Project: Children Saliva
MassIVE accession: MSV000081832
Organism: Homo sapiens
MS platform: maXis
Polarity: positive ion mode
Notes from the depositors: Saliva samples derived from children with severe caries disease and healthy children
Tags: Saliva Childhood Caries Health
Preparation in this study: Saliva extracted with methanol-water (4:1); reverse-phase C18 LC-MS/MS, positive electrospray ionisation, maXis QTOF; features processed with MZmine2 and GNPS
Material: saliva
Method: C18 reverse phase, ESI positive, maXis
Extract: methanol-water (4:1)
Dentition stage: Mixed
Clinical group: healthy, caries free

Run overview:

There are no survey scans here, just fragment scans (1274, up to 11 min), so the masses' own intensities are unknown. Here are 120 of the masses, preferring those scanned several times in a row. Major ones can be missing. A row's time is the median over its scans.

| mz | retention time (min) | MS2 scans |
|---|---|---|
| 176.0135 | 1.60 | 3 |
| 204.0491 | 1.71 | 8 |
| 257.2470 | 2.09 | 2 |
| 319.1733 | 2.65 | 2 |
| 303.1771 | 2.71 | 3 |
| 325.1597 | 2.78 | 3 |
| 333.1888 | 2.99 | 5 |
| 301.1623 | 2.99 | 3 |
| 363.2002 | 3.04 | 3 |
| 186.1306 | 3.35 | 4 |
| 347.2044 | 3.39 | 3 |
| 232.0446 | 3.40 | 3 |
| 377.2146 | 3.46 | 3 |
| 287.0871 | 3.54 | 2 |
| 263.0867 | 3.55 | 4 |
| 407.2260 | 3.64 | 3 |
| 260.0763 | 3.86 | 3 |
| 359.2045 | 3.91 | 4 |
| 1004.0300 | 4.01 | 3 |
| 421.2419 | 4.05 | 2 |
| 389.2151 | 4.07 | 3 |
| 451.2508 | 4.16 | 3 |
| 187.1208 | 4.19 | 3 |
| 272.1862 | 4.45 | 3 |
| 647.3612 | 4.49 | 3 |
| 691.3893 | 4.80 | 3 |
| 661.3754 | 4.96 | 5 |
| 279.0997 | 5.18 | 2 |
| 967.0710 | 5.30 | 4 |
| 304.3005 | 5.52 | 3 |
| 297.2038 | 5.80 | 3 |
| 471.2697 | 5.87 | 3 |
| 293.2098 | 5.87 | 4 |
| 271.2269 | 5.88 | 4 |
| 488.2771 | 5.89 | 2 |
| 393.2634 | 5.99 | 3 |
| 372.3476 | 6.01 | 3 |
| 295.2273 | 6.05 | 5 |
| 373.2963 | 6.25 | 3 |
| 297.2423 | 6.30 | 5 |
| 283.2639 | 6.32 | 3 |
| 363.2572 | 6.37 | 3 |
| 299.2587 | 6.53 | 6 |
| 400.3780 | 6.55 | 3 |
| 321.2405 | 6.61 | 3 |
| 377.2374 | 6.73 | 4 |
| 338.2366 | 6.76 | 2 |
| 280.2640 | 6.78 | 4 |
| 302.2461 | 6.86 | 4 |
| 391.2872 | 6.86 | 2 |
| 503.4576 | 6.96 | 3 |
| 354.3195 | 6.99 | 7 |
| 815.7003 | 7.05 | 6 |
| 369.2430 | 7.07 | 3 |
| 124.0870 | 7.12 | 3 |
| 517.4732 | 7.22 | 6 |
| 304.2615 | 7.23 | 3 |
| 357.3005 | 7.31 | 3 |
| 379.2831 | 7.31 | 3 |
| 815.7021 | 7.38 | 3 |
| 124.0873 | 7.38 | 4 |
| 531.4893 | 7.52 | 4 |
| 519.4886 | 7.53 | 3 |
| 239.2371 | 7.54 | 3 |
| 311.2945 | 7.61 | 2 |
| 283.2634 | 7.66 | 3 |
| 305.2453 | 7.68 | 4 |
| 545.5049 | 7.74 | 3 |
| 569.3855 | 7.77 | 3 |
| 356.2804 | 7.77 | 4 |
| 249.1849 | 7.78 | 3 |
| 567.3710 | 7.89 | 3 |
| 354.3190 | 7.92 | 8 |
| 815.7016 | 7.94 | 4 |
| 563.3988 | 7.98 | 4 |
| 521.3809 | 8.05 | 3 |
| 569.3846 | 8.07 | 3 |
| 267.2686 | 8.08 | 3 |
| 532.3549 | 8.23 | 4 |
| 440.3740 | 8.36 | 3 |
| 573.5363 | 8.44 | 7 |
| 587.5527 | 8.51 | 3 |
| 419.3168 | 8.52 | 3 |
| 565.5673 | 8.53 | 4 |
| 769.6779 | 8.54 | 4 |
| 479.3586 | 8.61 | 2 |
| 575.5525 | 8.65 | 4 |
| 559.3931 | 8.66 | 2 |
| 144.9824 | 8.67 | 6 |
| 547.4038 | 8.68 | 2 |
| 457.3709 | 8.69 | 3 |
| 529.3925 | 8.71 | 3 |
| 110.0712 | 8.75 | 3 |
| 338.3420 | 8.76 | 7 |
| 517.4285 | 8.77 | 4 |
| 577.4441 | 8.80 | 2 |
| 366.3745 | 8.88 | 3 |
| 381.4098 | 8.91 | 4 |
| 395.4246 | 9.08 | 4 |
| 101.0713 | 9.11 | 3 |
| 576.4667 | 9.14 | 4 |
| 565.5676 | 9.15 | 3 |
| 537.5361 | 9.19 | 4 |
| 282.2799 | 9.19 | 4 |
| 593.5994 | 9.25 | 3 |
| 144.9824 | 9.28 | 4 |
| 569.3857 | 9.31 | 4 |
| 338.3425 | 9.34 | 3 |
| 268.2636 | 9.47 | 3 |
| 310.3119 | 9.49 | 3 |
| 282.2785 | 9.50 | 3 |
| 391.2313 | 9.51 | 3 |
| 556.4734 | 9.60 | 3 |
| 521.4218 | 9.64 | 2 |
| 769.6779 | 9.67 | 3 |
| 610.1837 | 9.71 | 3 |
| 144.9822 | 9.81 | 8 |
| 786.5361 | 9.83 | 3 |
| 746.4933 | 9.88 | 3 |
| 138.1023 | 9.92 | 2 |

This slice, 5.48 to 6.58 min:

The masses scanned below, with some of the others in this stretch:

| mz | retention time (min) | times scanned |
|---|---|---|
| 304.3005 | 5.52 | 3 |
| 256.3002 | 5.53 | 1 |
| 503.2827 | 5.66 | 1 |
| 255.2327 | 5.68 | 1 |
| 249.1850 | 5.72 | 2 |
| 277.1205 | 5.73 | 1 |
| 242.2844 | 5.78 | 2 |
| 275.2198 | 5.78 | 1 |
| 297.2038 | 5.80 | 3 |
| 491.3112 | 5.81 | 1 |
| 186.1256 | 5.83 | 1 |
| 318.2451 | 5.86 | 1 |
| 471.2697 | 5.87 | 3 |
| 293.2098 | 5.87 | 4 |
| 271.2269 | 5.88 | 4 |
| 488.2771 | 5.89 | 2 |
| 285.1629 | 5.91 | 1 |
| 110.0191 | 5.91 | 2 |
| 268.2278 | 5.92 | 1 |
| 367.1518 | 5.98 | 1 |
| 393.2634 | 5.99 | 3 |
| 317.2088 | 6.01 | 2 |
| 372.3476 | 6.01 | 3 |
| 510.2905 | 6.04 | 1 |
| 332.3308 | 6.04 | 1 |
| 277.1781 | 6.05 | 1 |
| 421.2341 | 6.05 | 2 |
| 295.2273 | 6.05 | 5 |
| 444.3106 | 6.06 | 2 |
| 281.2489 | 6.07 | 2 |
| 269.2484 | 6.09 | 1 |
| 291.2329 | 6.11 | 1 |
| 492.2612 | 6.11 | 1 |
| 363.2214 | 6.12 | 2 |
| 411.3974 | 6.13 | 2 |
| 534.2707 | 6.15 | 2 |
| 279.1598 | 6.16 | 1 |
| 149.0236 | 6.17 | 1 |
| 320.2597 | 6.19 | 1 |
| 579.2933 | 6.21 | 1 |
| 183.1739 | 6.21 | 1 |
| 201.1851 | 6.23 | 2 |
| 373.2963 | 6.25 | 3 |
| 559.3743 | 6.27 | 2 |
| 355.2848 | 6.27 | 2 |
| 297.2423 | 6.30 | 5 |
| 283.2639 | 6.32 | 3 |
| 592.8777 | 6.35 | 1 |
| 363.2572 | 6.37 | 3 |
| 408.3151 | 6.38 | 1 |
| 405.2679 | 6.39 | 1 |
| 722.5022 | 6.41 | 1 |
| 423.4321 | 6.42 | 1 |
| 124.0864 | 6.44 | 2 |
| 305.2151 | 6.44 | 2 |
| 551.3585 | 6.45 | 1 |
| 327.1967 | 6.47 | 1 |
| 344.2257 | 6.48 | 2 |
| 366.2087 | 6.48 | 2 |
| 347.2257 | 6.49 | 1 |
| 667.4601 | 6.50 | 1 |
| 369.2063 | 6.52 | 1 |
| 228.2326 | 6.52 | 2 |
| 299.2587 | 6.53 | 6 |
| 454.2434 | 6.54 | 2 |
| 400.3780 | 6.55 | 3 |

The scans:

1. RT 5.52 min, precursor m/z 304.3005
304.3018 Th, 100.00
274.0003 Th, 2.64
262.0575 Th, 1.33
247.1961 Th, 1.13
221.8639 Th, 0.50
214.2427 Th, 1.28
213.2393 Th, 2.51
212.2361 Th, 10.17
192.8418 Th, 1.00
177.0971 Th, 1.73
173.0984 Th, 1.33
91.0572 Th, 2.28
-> Ion formula C21H38N+; adduct and structure open. A better scan would help confirm this.

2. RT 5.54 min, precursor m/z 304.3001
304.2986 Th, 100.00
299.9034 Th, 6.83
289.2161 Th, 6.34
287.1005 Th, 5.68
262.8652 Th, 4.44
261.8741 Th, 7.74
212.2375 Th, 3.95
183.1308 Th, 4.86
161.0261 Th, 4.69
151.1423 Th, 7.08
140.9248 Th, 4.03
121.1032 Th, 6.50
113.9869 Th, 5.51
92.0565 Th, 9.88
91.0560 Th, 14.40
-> Best ion formula, uncertain: C21H38N+.

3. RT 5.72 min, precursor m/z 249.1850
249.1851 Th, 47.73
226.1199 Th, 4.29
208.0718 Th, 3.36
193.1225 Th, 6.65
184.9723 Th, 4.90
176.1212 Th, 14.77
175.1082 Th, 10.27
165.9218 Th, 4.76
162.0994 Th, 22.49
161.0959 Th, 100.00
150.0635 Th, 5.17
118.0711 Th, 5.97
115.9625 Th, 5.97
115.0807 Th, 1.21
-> C16H25O2+; most likely C16H24O2 as [M+H]+. No structure assigned. A better scan would help confirm this. Estimated probability 0.72.
Peaks: 161.0959 C11H13O+ | 193.1225 C12H17O2+ | 249.1851 C16H25O2+ (precursor)

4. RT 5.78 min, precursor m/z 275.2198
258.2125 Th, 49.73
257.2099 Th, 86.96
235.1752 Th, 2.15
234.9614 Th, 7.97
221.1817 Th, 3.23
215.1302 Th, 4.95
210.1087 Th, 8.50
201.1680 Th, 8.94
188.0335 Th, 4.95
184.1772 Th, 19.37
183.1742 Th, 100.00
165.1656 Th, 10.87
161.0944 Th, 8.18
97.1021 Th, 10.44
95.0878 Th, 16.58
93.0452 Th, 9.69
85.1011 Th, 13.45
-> Mass differences fit H2O to 257.2099. Low-mass fragments fit 85.1011 C6H13+. Formula: undetermined. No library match.

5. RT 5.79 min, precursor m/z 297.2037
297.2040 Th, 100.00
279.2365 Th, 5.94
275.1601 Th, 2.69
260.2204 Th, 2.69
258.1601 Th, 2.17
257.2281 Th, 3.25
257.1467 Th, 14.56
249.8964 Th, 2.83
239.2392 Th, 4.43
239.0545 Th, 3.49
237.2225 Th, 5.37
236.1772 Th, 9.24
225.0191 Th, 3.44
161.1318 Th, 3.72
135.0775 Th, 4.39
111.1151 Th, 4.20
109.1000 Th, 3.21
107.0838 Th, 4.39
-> Ion formula C15H30NaO4+; adduct and structure open. Another ion of the same compound would help confirm this.

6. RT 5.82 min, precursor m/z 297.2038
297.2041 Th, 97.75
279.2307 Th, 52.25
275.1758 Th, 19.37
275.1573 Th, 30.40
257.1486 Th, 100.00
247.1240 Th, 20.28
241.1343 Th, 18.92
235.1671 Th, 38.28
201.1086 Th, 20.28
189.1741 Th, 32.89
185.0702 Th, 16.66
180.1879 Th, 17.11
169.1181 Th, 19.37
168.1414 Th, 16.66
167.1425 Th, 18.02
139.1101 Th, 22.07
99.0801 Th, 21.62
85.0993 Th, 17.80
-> Ion formula C15H30NaO4+; adduct and structure open. Another ion of the same compound would help confirm this. Much of the strong signal is not assigned to this ion.

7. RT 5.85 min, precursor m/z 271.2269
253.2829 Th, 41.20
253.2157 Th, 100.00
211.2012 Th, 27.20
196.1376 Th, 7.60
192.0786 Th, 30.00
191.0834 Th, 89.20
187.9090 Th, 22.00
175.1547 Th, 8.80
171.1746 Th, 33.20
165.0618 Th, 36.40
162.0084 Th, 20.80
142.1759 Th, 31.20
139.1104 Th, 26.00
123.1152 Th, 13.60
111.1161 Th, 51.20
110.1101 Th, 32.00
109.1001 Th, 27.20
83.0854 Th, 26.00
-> Mass differences fit H2O to 253.2157. Low-mass fragments fit 111.1161 C8H15+, 83.0854 C6H11+. Formula: undetermined. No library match.

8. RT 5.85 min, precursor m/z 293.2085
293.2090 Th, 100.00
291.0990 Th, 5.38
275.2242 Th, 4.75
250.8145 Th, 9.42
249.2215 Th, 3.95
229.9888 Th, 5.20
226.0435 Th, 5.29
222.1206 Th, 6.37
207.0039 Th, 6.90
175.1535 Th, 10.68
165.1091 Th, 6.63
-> Best ion formula, uncertain: C16H30NaO3+. Another ion of the same compound would help confirm this.

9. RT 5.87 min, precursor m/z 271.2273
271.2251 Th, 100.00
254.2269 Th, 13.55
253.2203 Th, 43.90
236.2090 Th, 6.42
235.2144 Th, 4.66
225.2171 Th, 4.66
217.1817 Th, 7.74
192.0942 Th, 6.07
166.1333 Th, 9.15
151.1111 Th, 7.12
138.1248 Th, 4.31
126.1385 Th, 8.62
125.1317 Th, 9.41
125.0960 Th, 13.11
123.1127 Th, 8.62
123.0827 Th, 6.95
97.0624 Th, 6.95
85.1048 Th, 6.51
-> Best ion formula, uncertain: C16H31O3+.

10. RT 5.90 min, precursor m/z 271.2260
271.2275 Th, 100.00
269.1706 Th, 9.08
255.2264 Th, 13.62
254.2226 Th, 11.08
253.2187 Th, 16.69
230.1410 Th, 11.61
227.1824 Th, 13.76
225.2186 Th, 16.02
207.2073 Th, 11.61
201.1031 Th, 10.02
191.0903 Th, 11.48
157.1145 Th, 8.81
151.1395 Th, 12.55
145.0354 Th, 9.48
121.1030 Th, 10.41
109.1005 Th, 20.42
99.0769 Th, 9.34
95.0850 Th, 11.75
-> Best ion formula, uncertain: C16H31O3+.

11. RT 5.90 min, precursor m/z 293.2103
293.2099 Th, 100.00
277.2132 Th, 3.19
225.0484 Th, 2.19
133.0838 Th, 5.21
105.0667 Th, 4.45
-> Best ion formula, uncertain: C16H30NaO3+. Another ion of the same compound would help confirm this.

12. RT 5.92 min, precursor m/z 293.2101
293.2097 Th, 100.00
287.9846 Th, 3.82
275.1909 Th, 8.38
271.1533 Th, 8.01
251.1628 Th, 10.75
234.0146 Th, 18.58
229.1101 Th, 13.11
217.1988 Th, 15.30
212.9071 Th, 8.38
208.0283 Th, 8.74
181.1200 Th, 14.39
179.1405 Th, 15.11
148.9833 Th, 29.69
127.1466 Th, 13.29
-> Best ion formula, uncertain: C16H30NaO3+. Another ion of the same compound would help confirm this.

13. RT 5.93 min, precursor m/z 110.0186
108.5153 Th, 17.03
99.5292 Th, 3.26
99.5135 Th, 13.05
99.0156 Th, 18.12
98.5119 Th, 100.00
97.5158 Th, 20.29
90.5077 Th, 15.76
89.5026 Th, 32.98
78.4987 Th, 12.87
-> Reads as inorganic or metal-containing ion. A better scan would help confirm this. Estimated probability 0.78.

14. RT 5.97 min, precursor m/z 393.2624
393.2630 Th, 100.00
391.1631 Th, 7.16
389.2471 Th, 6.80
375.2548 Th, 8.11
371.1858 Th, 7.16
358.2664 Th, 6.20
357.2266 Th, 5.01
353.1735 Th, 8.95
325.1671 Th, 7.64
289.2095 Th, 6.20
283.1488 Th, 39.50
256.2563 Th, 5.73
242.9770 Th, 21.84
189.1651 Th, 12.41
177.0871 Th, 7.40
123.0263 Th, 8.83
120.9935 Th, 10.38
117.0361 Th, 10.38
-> Best ion formula, uncertain: C21H38NaO5+. Another ion of the same compound would help confirm this.

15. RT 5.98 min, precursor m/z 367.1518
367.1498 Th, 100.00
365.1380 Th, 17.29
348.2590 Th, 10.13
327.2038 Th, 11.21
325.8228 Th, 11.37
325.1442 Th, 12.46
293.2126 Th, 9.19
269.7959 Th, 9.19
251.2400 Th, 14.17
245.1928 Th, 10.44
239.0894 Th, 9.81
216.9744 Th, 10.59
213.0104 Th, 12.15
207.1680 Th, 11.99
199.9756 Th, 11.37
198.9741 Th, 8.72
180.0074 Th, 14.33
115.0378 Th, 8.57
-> Best ion formula, uncertain: C20H24NaO5+.

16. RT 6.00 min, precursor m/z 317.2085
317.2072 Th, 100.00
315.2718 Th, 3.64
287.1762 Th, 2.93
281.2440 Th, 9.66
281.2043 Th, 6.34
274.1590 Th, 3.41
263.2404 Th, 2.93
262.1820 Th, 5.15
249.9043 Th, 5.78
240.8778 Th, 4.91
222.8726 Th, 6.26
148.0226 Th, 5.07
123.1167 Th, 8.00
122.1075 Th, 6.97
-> Ion formula C18H30NaO3+; adduct and structure open. Another ion of the same compound would help confirm this.

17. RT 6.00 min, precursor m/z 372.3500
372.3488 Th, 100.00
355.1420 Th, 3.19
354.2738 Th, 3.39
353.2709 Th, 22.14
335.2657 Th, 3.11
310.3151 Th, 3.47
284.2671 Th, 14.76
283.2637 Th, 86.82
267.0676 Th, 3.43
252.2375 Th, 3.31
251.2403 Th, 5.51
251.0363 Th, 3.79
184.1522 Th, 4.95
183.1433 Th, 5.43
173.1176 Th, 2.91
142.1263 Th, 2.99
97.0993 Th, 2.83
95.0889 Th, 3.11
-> Best ion formula, uncertain: C22H46NO3+. A better scan would help confirm this. Estimated probability 0.80.
Peaks: 283.2637 C18H35O2+ | 372.3488 C22H46NO3+ (precursor)

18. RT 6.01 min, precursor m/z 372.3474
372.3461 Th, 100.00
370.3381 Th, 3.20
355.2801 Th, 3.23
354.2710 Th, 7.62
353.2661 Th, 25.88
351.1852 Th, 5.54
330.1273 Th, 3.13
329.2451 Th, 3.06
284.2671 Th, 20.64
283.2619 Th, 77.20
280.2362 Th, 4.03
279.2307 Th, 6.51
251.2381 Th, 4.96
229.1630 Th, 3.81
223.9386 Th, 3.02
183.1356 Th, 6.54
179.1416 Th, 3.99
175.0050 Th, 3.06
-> Best ion formula, uncertain: C22H46NO3+. Estimated probability 0.89.
Peaks: 283.2619 C18H35O2+ | 372.3461 C22H46NO3+ (precursor)

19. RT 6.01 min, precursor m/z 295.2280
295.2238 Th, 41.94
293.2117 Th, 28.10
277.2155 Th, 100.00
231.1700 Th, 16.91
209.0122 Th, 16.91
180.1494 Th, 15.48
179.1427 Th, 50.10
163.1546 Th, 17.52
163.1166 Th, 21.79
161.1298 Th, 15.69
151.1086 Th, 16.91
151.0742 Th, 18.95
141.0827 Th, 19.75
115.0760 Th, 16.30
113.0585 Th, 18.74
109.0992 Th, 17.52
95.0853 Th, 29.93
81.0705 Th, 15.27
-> Ion formula C18H31O3+; adduct and structure open. Estimated probability 0.98.
Peaks: 81.0705 C6H9+ | 95.0853 C7H11+ | 113.0585 C6H9O2+ | 115.0760 C6H11O2+ | 151.0742 C9H11O2+ | 179.1427 C12H19O+ | 277.2155 C18H29O2+ | 295.2238 C18H31O3+ (precursor)

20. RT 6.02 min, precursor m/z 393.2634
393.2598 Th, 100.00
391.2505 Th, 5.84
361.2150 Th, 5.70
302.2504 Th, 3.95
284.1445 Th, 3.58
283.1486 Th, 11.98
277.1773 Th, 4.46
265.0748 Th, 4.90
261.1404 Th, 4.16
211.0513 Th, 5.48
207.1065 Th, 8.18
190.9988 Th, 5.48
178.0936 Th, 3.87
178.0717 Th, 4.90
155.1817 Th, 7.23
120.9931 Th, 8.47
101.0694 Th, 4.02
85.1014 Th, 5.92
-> Best ion formula, uncertain: C21H38NaO5+. Another ion of the same compound would help confirm this.

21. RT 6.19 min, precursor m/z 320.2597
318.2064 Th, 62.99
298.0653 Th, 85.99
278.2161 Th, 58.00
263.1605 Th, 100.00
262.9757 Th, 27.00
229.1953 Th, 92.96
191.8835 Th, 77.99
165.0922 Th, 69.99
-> Best ion formula, uncertain: C20H34NO2+.

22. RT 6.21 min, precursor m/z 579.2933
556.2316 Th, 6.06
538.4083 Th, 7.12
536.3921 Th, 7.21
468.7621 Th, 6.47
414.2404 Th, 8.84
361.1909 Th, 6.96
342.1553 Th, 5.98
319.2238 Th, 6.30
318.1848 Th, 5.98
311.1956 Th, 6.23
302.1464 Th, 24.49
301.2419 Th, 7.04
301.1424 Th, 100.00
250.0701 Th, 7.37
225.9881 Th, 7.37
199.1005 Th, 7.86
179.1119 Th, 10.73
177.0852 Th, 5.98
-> Best ion formula, uncertain: C32H44NaO8+. Estimated probability 0.59.
Peaks: 319.2238 C18H32NaO3+

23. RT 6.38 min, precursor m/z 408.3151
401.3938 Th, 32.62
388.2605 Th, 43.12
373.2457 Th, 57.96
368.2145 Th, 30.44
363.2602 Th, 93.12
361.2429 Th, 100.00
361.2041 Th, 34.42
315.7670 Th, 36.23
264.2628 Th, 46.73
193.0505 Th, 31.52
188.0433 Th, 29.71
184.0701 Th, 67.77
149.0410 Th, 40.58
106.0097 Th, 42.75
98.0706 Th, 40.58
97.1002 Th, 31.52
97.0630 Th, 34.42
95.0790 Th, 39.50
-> Low-mass fragments fit 98.0706 C4H8N3+, 97.1002 C7H13+. Formula: undetermined. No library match.

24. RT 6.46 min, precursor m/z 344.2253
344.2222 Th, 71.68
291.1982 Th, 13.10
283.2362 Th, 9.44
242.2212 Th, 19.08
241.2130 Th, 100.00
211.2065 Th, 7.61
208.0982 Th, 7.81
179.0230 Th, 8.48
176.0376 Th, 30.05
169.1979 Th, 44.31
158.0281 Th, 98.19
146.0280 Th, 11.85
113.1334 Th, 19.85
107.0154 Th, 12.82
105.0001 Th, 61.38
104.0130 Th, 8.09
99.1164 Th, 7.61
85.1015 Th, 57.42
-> Low-mass fragments fit 113.1334 C8H17+, 99.1164 C7H15+, 85.1015 C6H13+. Formula: undetermined. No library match.

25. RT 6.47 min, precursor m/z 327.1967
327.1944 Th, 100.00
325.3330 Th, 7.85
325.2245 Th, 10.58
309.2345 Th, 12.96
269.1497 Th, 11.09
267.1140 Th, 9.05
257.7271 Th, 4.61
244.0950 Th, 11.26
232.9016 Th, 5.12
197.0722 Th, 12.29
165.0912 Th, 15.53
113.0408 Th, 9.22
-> Best ion formula, uncertain: C21H27O3+. A better scan would help confirm this.

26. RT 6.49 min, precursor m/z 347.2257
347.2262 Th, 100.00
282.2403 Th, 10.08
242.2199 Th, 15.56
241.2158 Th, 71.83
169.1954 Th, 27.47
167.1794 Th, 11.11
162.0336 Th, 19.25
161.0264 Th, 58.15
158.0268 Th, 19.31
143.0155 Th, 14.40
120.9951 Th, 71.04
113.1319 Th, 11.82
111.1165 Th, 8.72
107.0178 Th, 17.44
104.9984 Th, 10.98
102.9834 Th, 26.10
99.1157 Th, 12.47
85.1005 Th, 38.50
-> Best ion formula, uncertain: C18H35O4S+. A better scan would help confirm this. Estimated probability 0.77.
Chance of each structure for C18H34O4S [M+H]+: CCC(CC)COC(=O)CCSCCC(=O)OCC(CC)CC: 8% | 3-[3-(10-methylundecoxy)-3-oxopropyl]sulfanylpropanoic acid, CC(C)CCCCCCCCCOC(=O)CCSCCC(=O)O: 8% | hexyl 3-(3-hexoxy-3-oxopropyl)sulfanylpropanoate, CCCCCCOC(=O)CCSCCC(=O)OCCCCCC: 7% | 3-(3-dodecoxy-3-oxopropyl)sulfanylpropanoic acid, CCCCCCCCCCCCOC(=O)CCSCCC(=O)O: 3% | something else: 74%
Peaks: 85.1005 C6H13+ | 99.1157 C7H15+ | 111.1165 C8H15+ | 113.1319 C8H17+ | 120.9951 C3H5O3S+ | 143.0155 C6H7O2S+ | 161.0264 C6H9O3S+ | 167.1794 C12H23+ | 169.1954 C12H25+ | 241.2158 C15H29O2+ | 347.2262 C18H35O4S+ (precursor)

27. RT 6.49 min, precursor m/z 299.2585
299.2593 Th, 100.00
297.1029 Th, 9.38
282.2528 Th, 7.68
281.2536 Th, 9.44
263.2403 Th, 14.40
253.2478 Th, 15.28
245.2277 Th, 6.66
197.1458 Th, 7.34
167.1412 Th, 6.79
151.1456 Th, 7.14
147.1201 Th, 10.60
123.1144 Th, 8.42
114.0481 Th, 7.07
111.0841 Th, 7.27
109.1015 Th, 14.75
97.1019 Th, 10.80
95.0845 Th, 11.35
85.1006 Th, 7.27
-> Ion formula C18H35O3+; adduct and structure open.

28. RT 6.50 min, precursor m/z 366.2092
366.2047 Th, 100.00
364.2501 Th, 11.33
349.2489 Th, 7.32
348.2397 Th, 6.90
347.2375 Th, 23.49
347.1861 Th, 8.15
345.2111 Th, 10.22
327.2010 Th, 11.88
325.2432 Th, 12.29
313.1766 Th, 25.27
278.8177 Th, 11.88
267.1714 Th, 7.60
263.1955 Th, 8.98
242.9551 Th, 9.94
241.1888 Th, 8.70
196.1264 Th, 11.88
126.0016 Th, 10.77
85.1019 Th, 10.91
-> Best ion formula, uncertain: C18H33NNaO3S+. Another ion of the same compound would help confirm this.

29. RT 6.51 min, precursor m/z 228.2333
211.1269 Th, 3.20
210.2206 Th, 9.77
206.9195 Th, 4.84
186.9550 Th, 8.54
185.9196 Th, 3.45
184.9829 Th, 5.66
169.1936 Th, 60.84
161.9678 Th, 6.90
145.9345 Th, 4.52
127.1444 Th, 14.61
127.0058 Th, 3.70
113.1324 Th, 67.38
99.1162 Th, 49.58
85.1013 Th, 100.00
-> Ion formula C14H30NO+; adduct and structure open. A better scan would help confirm this. Estimated probability 0.94.
Peaks: 85.1013 C6H13+ | 99.1162 C7H15+ | 113.1324 C8H17+ | 210.2206 C14H28N+

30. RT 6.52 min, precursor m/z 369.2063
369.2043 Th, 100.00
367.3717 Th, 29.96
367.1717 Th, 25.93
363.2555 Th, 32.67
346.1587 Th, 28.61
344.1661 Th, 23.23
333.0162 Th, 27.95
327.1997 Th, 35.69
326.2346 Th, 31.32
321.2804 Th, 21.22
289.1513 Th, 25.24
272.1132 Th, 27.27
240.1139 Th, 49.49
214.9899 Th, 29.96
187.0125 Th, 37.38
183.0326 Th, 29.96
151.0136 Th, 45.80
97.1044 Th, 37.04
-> Best ion formula, uncertain: C18H34NaO4S+. Another ion of the same compound would help confirm this. Much of the strong signal is not assigned to this ion.

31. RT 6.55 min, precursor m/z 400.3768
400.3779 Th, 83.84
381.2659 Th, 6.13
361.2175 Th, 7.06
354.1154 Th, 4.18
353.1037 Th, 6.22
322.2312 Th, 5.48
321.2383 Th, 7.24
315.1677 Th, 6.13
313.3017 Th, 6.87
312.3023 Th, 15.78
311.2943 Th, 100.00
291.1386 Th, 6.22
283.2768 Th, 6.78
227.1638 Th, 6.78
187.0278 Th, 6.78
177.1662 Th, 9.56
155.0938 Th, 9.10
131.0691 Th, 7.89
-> Ion formula C24H50NO3+; adduct and structure open. A better scan would help confirm this. Estimated probability 0.97.
Chance of each structure for C24H50NO3 [M]+: 2-hydroxyethyl-dimethyl-(2-octadecanoyloxyethyl)azanium, CCCCCCCCCCCCCCCCCC(=O)OCC[N+](C)(C)CCO: 42% | something else: 58%
Peaks: 131.0691 C6H11O3+ | 311.2943 C20H39O2+ | 400.3779 C24H50NO3+ (precursor)

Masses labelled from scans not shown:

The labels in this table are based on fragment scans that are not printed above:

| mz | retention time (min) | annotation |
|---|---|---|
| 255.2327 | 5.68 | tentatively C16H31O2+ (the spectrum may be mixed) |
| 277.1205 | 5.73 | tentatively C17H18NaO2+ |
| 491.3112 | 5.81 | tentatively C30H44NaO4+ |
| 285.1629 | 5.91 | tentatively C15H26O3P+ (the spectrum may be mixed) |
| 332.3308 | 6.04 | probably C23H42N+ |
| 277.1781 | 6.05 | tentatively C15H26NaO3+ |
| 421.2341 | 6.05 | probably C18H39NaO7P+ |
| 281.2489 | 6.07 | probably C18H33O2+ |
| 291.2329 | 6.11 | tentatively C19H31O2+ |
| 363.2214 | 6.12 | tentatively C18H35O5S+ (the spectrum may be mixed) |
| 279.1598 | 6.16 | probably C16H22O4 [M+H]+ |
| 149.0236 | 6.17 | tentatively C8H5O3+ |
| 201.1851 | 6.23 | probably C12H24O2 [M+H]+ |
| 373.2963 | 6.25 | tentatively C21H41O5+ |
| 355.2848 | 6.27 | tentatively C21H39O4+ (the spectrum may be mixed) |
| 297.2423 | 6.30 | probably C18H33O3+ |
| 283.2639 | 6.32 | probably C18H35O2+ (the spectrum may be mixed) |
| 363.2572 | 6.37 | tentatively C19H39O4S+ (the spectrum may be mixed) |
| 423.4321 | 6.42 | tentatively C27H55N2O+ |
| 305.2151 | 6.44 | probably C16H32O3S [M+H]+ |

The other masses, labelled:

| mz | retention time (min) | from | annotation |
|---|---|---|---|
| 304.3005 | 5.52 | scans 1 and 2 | probably C21H38N+ |
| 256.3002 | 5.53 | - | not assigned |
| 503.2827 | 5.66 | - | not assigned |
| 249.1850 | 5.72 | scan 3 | probably C16H24O2 [M+H]+ |
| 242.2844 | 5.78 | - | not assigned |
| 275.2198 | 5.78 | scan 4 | not assigned |
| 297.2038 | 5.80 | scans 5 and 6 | probably C15H30NaO4+ |
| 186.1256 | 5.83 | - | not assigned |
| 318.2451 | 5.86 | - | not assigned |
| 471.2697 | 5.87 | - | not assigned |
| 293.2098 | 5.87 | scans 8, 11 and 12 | tentatively C16H30NaO3+ |
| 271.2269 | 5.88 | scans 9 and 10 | tentatively C16H31O3+ |
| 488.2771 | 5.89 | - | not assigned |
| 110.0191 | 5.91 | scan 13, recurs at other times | probably an inorganic or metal-containing ion (perhaps background, or a peak's tail) |
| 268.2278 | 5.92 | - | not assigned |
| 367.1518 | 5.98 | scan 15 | tentatively C20H24NaO5+ |
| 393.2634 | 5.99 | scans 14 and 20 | tentatively C21H38NaO5+ |
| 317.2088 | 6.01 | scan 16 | probably C18H30NaO3+ |
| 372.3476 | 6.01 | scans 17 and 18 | tentatively C22H46NO3+ |
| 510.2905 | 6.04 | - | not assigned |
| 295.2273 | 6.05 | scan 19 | C18H31O3+ |
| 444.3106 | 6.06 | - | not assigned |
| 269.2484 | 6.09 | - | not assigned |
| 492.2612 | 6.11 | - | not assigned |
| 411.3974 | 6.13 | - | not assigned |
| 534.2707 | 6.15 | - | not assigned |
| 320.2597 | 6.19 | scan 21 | tentatively C20H34NO2+ |
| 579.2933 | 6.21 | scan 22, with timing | probably [2M+Na]+ of the molecule that gives 279.1598 (C16H22O4) |
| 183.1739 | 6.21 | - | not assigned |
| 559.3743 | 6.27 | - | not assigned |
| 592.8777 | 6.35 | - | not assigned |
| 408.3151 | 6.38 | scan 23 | not assigned |
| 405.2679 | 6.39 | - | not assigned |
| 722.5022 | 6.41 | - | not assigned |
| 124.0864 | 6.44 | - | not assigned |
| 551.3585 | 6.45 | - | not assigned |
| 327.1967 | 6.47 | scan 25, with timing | tentatively C21H27O3+, though it may just be [M+Na]+ of the molecule that gives 305.2151 (C16H32O3S) |
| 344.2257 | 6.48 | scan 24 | not assigned |
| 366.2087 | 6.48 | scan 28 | tentatively C18H33NNaO3S+ |
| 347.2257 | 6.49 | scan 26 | tentatively C18H35O4S+ |
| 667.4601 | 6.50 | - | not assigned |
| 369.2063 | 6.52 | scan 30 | tentatively C18H34NaO4S+ (the spectrum may be mixed) |
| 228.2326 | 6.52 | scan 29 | probably C14H30NO+ |
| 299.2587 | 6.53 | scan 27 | probably C18H35O3+ |
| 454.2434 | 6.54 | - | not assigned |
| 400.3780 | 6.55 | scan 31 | probably C24H50NO3+ |

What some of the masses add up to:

- At 6.16 min, 2 masses probably come from one molecule, C16H22O4: 279.1598 [M+H]+ and 579.2933 [2M+Na]+.